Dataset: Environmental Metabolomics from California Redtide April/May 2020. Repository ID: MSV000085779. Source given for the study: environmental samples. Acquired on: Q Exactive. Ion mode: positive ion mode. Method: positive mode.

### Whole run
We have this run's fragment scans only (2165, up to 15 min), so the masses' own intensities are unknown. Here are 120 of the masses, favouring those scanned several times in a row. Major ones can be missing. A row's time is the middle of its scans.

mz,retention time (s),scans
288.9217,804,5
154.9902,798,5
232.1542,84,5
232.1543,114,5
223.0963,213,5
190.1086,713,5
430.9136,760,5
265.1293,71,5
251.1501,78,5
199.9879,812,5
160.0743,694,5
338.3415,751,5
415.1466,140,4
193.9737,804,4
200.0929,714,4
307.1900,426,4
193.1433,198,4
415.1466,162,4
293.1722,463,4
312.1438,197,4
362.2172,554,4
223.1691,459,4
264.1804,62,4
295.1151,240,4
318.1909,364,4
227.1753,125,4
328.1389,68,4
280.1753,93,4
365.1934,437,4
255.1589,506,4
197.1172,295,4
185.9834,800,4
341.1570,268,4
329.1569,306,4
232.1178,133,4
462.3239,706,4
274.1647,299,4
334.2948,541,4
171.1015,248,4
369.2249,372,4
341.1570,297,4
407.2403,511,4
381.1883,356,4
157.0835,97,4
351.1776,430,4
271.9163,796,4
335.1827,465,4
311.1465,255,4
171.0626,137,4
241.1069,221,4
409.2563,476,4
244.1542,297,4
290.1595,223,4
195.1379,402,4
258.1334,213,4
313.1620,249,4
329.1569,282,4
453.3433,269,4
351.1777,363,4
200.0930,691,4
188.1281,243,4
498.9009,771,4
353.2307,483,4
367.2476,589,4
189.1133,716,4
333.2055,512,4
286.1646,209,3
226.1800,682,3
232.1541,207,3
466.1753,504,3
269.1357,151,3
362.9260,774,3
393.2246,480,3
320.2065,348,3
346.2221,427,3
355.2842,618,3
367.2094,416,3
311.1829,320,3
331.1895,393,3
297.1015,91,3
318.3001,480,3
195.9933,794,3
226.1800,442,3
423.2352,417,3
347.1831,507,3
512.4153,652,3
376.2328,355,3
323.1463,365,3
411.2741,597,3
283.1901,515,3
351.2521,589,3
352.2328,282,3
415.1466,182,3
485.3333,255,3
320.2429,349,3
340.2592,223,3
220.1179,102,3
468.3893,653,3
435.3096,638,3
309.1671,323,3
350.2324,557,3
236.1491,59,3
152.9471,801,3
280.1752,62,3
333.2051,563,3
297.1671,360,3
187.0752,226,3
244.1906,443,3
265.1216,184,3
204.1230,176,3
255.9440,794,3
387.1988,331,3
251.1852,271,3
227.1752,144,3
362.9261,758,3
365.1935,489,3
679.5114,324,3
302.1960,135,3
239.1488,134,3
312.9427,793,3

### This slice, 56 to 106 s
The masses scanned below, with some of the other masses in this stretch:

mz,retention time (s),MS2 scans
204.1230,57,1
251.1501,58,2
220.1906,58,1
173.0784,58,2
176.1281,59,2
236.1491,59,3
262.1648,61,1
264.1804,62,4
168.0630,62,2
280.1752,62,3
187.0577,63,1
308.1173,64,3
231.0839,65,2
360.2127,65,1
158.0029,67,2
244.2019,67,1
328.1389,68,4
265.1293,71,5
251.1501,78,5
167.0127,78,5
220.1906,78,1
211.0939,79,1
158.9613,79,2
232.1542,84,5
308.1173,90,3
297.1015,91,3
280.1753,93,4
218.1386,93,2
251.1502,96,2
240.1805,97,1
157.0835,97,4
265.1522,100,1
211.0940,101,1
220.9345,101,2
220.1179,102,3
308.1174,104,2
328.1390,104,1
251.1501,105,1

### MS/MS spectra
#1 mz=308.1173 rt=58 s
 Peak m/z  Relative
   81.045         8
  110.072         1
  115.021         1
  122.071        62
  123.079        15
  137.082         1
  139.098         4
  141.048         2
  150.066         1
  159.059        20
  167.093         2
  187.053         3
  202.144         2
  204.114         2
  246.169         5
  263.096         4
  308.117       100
Ion formula C13H18N5O2S+; adduct and structure open.
Peaks:
81.045 = C4H5N2+
122.071 = C6H8N3+
139.098 = C6H11N4+
159.059 = C6H11N2OS+
187.053 = C7H11N2O2S+
263.096 = C12H15N4OS+ (loss of CH3NO)
308.117 = C13H18N5O2S+ (precursor)

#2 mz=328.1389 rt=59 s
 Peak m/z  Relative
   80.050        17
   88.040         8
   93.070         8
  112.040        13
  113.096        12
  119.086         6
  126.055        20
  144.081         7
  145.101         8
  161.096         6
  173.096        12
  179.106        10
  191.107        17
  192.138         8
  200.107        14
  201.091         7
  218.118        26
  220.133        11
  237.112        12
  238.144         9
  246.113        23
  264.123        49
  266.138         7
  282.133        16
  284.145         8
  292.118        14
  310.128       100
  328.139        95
C15H22NO7+; most likely C15H21NO7 as [M+H]+. No structure assigned. Likely class: Carboxylic acids and derivatives.
Possible structures for C15H21NO7 [M+H]+ (probability):
CC(=CC1OC(=O)C(C)C1O)C1CNC(C(=O)O)C1CC(=O)O (0.12)
CC(=CCC(=O)C(C)C(=O)O)C1CNC(C(=O)O)C1CC(=O)O (0.05)
not listed (0.83)
Peaks:
80.050 = C5H6N+
88.040 = C3H6NO2+
93.070 = C7H9+
112.040 = C5H6NO2+
113.096 = C7H13O+
119.086 = C9H11+
126.055 = C6H8NO2+
144.081 = C10H10N+
145.101 = C11H13+
173.096 = C12H13O+
179.106 = C11H15O2+
191.107 = C12H15O2+
192.138 = C12H18NO+
200.107 = C13H14NO+
201.091 = C13H13O2+
218.118 = C13H16NO2+
220.133 = C13H18NO2+
238.144 = C13H20NO3+ (loss of C2H2O4)
246.113 = C14H16NO3+
264.123 = C14H18NO4+ (loss of CH2O2 + H2O)
328.139 = C15H22NO7+ (precursor)

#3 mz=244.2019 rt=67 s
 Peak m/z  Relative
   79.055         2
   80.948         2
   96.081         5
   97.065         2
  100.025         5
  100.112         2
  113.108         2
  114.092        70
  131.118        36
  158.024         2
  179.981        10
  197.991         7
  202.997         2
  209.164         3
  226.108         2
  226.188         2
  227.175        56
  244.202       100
Ion formula C12H26N3O2+; adduct and structure open.
Peaks:
96.081 = C6H10N+
114.092 = C6H12NO+
131.118 = C6H15N2O+
209.164 = C12H21N2O+ (loss of H2O + NH3)
227.175 = C12H23N2O2+ (loss of NH3)
244.202 = C12H26N3O2+ (precursor)

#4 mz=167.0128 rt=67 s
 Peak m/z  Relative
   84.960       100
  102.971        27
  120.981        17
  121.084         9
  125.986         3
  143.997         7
Likely inorganic or metal-containing ion.

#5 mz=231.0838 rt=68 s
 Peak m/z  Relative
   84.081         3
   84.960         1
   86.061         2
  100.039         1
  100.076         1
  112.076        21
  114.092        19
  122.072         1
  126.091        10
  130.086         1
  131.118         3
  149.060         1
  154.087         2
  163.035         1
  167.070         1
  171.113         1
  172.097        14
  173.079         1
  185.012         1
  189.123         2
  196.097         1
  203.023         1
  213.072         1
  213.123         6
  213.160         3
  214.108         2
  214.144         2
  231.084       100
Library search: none. No confident formula. Fragments with one fitting formula: 126.091 C7H12NO+, 112.076 C6H10NO+, 86.061 C4H8NO+, 84.081 C5H10N+.

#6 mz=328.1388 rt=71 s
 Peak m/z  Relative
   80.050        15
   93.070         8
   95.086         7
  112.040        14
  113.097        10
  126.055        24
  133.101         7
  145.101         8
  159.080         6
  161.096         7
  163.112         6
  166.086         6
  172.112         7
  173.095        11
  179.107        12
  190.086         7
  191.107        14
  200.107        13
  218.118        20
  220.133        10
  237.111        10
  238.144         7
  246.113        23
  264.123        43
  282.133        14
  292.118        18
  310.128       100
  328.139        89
C15H22NO7+; most likely C15H21NO7 as [M+H]+. No structure assigned. Likely class: Carboxylic acids and derivatives.
Possible structures for C15H21NO7 [M+H]+ (probability):
CC(=CC1OC(=O)C(C)C1O)C1CNC(C(=O)O)C1CC(=O)O (0.12)
CC(=CCC(=O)C(C)C(=O)O)C1CNC(C(=O)O)C1CC(=O)O (0.05)
not listed (0.83)
Peaks:
80.050 = C5H6N+
93.070 = C7H9+
95.086 = C7H11+
112.040 = C5H6NO2+
113.097 = C7H13O+
126.055 = C6H8NO2+
133.101 = C10H13+
145.101 = C11H13+
159.080 = C11H11O+
161.096 = C11H13O+
163.112 = C11H15O+
166.086 = C9H12NO2+
172.112 = C12H14N+
179.107 = C11H15O2+
190.086 = C11H12NO2+
191.107 = C12H15O2+
200.107 = C13H14NO+
218.118 = C13H16NO2+
220.133 = C13H18NO2+
238.144 = C13H20NO3+ (loss of C2H2O4)
246.113 = C14H16NO3+
264.123 = C14H18NO4+ (loss of CH2O2 + H2O)
292.118 = C15H18NO5+ (loss of 2 H2O)
328.139 = C15H22NO7+ (precursor)

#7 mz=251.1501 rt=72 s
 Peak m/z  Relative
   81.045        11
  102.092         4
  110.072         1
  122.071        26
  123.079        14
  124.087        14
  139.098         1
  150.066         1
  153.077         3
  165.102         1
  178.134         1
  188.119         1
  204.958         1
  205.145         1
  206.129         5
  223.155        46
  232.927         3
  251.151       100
C12H19N4O2+; most likely C12H18N4O2 as [M+H]+. No structure assigned.
Possible structures for C12H18N4O2 [M+H]+ (probability):
CC(=CCCO)N(C=O)Cc1cnc(C)nc1N (0.30)
CCC(=O)C(C)N(C=O)Cc1cnc(C)nc1N (in silico) (0.06)
not listed (0.64)
Peaks:
81.045 = C4H5N2+
102.092 = C5H12NO+
122.071 = C6H8N3+
124.087 = C6H10N3+
153.077 = C6H9N4O+ (loss of C6H10O)
206.129 = C11H16N3O+ (loss of CH3NO)
223.155 = C11H19N4O+ (loss of CO)
251.151 = C12H19N4O2+ (precursor)

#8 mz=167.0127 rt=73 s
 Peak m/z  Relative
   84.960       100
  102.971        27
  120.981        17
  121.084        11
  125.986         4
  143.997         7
Likely inorganic or metal-containing ion.

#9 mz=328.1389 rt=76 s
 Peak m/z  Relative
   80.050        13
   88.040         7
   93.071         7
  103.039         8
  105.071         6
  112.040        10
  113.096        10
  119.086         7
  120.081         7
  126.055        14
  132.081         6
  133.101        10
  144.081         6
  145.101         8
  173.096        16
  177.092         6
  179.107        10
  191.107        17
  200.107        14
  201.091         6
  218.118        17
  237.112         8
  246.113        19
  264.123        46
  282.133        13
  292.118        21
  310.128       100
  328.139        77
C15H22NO7+; most likely C15H21NO7 as [M+H]+. No structure assigned.

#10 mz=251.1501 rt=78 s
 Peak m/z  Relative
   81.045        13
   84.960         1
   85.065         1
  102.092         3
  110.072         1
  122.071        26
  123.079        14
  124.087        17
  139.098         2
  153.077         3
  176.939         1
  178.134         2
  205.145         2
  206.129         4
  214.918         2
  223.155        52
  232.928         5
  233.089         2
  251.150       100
C12H19N4O2+; most likely C12H18N4O2 as [M+H]+. No structure assigned.
Possible structures for C12H18N4O2 [M+H]+ (probability):
CC(=CCCO)N(C=O)Cc1cnc(C)nc1N (0.19)
CCC(=O)C(C)N(C=O)Cc1cnc(C)nc1N (in silico) (0.09)
not listed (0.72)
Peaks:
81.045 = C4H5N2+
102.092 = C5H12NO+
122.071 = C6H8N3+
124.087 = C6H10N3+
153.077 = C6H9N4O+ (loss of C6H10O)
206.129 = C11H16N3O+ (loss of CH3NO)
223.155 = C11H19N4O+ (loss of CO)
251.150 = C12H19N4O2+ (precursor)

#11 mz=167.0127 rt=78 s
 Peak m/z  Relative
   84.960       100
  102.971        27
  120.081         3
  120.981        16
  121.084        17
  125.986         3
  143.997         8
Likely inorganic or metal-containing ion.

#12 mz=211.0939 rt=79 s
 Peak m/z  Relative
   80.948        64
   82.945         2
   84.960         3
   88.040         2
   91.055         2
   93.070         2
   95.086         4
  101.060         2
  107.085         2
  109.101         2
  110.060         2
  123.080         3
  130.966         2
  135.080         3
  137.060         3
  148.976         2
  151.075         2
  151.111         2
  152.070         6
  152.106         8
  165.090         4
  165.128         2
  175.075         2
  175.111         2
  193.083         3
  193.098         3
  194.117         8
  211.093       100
Tentative composition C9H16NaO4+. This ion alone may not settle the call.

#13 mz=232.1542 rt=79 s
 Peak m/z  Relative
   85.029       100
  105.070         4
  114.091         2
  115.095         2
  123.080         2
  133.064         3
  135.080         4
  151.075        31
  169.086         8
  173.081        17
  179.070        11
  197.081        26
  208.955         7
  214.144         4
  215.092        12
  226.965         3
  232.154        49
acylcarnitine; CAR 4:0; C11H21NO4; [M+H]+. Branching and the place of the chain on the backbone are not determined.
Peaks:
85.029 = C4H5O2+
151.075 = C9H11O2+
169.086 = C9H13O3+
173.081 = C8H13O4+ (loss of C3H9N)
214.144 = C11H20NO3+ (loss of H2O)
232.154 = C11H22NO4+ (precursor)

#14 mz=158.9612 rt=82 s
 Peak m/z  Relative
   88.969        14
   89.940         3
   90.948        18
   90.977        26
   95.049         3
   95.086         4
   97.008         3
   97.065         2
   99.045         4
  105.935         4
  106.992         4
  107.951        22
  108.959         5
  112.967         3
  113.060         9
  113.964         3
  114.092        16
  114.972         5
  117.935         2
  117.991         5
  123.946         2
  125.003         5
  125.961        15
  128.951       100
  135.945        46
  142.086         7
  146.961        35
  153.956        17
Likely inorganic or metal-containing ion.

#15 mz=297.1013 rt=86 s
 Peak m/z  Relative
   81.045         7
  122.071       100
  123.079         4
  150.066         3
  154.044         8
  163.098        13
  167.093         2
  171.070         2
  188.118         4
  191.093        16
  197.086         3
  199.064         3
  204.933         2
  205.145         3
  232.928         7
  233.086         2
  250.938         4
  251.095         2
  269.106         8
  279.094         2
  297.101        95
C12H17N4O3S+; most likely C12H16N4O3S as [M+H]+. No structure assigned.
Peaks:
81.045 = C4H5N2+
122.071 = C6H8N3+
154.044 = C6H8N3S+
163.098 = C8H11N4+
191.093 = C9H11N4O+
297.101 = C12H17N4O3S+ (precursor)

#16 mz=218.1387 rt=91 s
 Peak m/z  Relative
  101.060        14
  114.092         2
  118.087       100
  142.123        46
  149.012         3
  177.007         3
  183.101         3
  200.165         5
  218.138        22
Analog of 2-Amino-4-ethoxy-3-hydroxybutanoic acid (CCOCC(O)C(N)C(=O)O); mass difference +54.0470, +C4H6. That gives C10H19NO4 ([M+H]+). The formula is firmer than the structure.
Peaks:
101.060 = C5H9O2+
114.092 = C6H12NO+
118.087 = C5H12NO2+
142.123 = C8H16NO+ (loss of C2H4O3)
183.101 = C10H15O3+ (loss of H2O + NH3)
218.138 = C10H20NO4+ (precursor)

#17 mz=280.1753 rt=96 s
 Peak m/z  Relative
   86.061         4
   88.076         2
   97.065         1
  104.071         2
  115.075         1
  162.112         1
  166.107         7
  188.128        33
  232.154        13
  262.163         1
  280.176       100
C12H26NO6+; most likely C12H25NO6 as [M+H]+. No structure assigned.
Peaks:
86.061 = C4H8NO+
88.076 = C4H10NO+
104.071 = C4H10NO2+
166.107 = C6H16NO4+
188.128 = C9H18NO3+ (loss of C3H8O3)
232.154 = C11H22NO4+ (loss of CH4O2)
280.176 = C12H26NO6+ (precursor)

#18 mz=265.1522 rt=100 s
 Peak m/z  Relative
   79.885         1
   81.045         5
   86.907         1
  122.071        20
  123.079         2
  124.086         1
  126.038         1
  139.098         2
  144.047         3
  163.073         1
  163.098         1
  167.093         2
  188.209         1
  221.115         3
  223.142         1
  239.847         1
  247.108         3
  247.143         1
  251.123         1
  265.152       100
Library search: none. No confident formula. Fragments with one fitting formula: 81.045 C4H5N2+.

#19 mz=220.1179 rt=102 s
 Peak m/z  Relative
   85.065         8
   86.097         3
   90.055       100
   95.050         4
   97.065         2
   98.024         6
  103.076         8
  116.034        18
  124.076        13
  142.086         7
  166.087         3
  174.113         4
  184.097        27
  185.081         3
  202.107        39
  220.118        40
[M+H]+ of pantothenic acid (C9H17NO5); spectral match. CC(C)(CO)C(O)C(=O)NCCC(=O)O Stereochemistry is not determined.
Peaks:
85.065 = C5H9O+
86.097 = C5H12N+
90.055 = C3H8NO2+
95.050 = C6H7O+
98.024 = C4H4NO2+
103.076 = C5H11O2+ from *C(O)C(C)(C)CO
116.034 = C4H6NO3+ from *C(=O)NCCC(=O)O
124.076 = C7H10NO+
142.086 = C7H12NO2+ (loss of C2H6O3)
166.087 = C9H12NO2+ (loss of 3 H2O)
174.113 = C8H16NO3+ (loss of CH2O2)
184.097 = C9H14NO3+ (loss of 2 H2O)
202.107 = C9H16NO4+ (loss of H2O)
220.118 = C9H18NO5+ (precursor)

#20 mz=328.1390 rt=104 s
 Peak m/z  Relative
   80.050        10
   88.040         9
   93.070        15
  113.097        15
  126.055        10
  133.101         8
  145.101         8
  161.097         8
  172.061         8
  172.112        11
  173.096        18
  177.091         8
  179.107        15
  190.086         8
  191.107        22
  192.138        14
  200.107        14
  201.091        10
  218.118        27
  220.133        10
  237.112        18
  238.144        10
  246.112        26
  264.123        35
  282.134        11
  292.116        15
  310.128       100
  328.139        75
C15H22NO7+; most likely C15H21NO7 as [M+H]+. No structure assigned.
Possible structures for C15H21NO7 [M+H]+ (probability):
CC(=CC1OC(=O)C(C)C1O)C1CNC(C(=O)O)C1CC(=O)O (0.12)
CC(=CCC(=O)C(C)C(=O)O)C1CNC(C(=O)O)C1CC(=O)O (0.05)
not listed (0.83)
Peaks:
80.050 = C5H6N+
88.040 = C3H6NO2+
93.070 = C7H9+
113.097 = C7H13O+
126.055 = C6H8NO2+
133.101 = C10H13+
145.101 = C11H13+
161.097 = C11H13O+
172.061 = C7H10NO4+
172.112 = C12H14N+
173.096 = C12H13O+
177.091 = C11H13O2+
179.107 = C11H15O2+
190.086 = C11H12NO2+
191.107 = C12H15O2+
192.138 = C12H18NO+
200.107 = C13H14NO+
201.091 = C13H13O2+
218.118 = C13H16NO2+
220.133 = C13H18NO2+
237.112 = C13H17O4+ (loss of C2H5NO3)
238.144 = C13H20NO3+ (loss of C2H2O4)
246.112 = C14H16NO3+
264.123 = C14H18NO4+ (loss of CH2O2 + H2O)
282.134 = C14H20NO5+ (loss of CH2O2)
310.128 = C15H20NO6+ (loss of H2O)
328.139 = C15H22NO7+ (precursor)

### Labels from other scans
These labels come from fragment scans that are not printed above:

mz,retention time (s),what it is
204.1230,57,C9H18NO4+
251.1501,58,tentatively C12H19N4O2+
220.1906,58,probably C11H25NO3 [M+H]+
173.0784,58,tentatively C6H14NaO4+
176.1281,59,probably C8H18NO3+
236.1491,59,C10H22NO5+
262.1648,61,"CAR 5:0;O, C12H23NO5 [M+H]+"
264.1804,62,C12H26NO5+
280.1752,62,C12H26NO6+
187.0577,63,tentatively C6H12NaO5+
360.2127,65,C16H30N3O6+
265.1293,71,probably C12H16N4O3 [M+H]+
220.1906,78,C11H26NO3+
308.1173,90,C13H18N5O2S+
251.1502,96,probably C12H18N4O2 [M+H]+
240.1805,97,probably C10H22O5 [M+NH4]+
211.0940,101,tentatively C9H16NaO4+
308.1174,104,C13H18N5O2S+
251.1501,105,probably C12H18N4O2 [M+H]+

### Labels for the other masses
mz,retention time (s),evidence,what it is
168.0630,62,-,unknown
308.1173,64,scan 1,C13H18N5O2S+
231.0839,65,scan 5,unknown
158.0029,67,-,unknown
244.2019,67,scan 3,C12H26N3O2+
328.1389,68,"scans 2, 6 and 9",probably C15H21NO7 [M+H]+
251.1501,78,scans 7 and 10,probably C12H18N4O2 [M+H]+
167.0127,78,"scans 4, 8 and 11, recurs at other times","probably an inorganic or metal-containing ion (perhaps background, or a peak's tail)"
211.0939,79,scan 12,tentatively C9H16NaO4+
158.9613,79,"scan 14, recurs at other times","probably an inorganic or metal-containing ion (perhaps background, or a peak's tail)"
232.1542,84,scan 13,"CAR 4:0, C11H21NO4 [M+H]+"
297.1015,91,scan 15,probably C12H16N4O3S [M+H]+
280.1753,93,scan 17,probably C12H25NO6 [M+H]+
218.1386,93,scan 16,probably C10H19NO4 [M+H]+
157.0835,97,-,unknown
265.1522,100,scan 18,unknown
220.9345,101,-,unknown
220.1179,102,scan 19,"putatively pantothenic acid, C9H17NO5 [M+H]+"
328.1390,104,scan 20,probably C15H21NO7 [M+H]+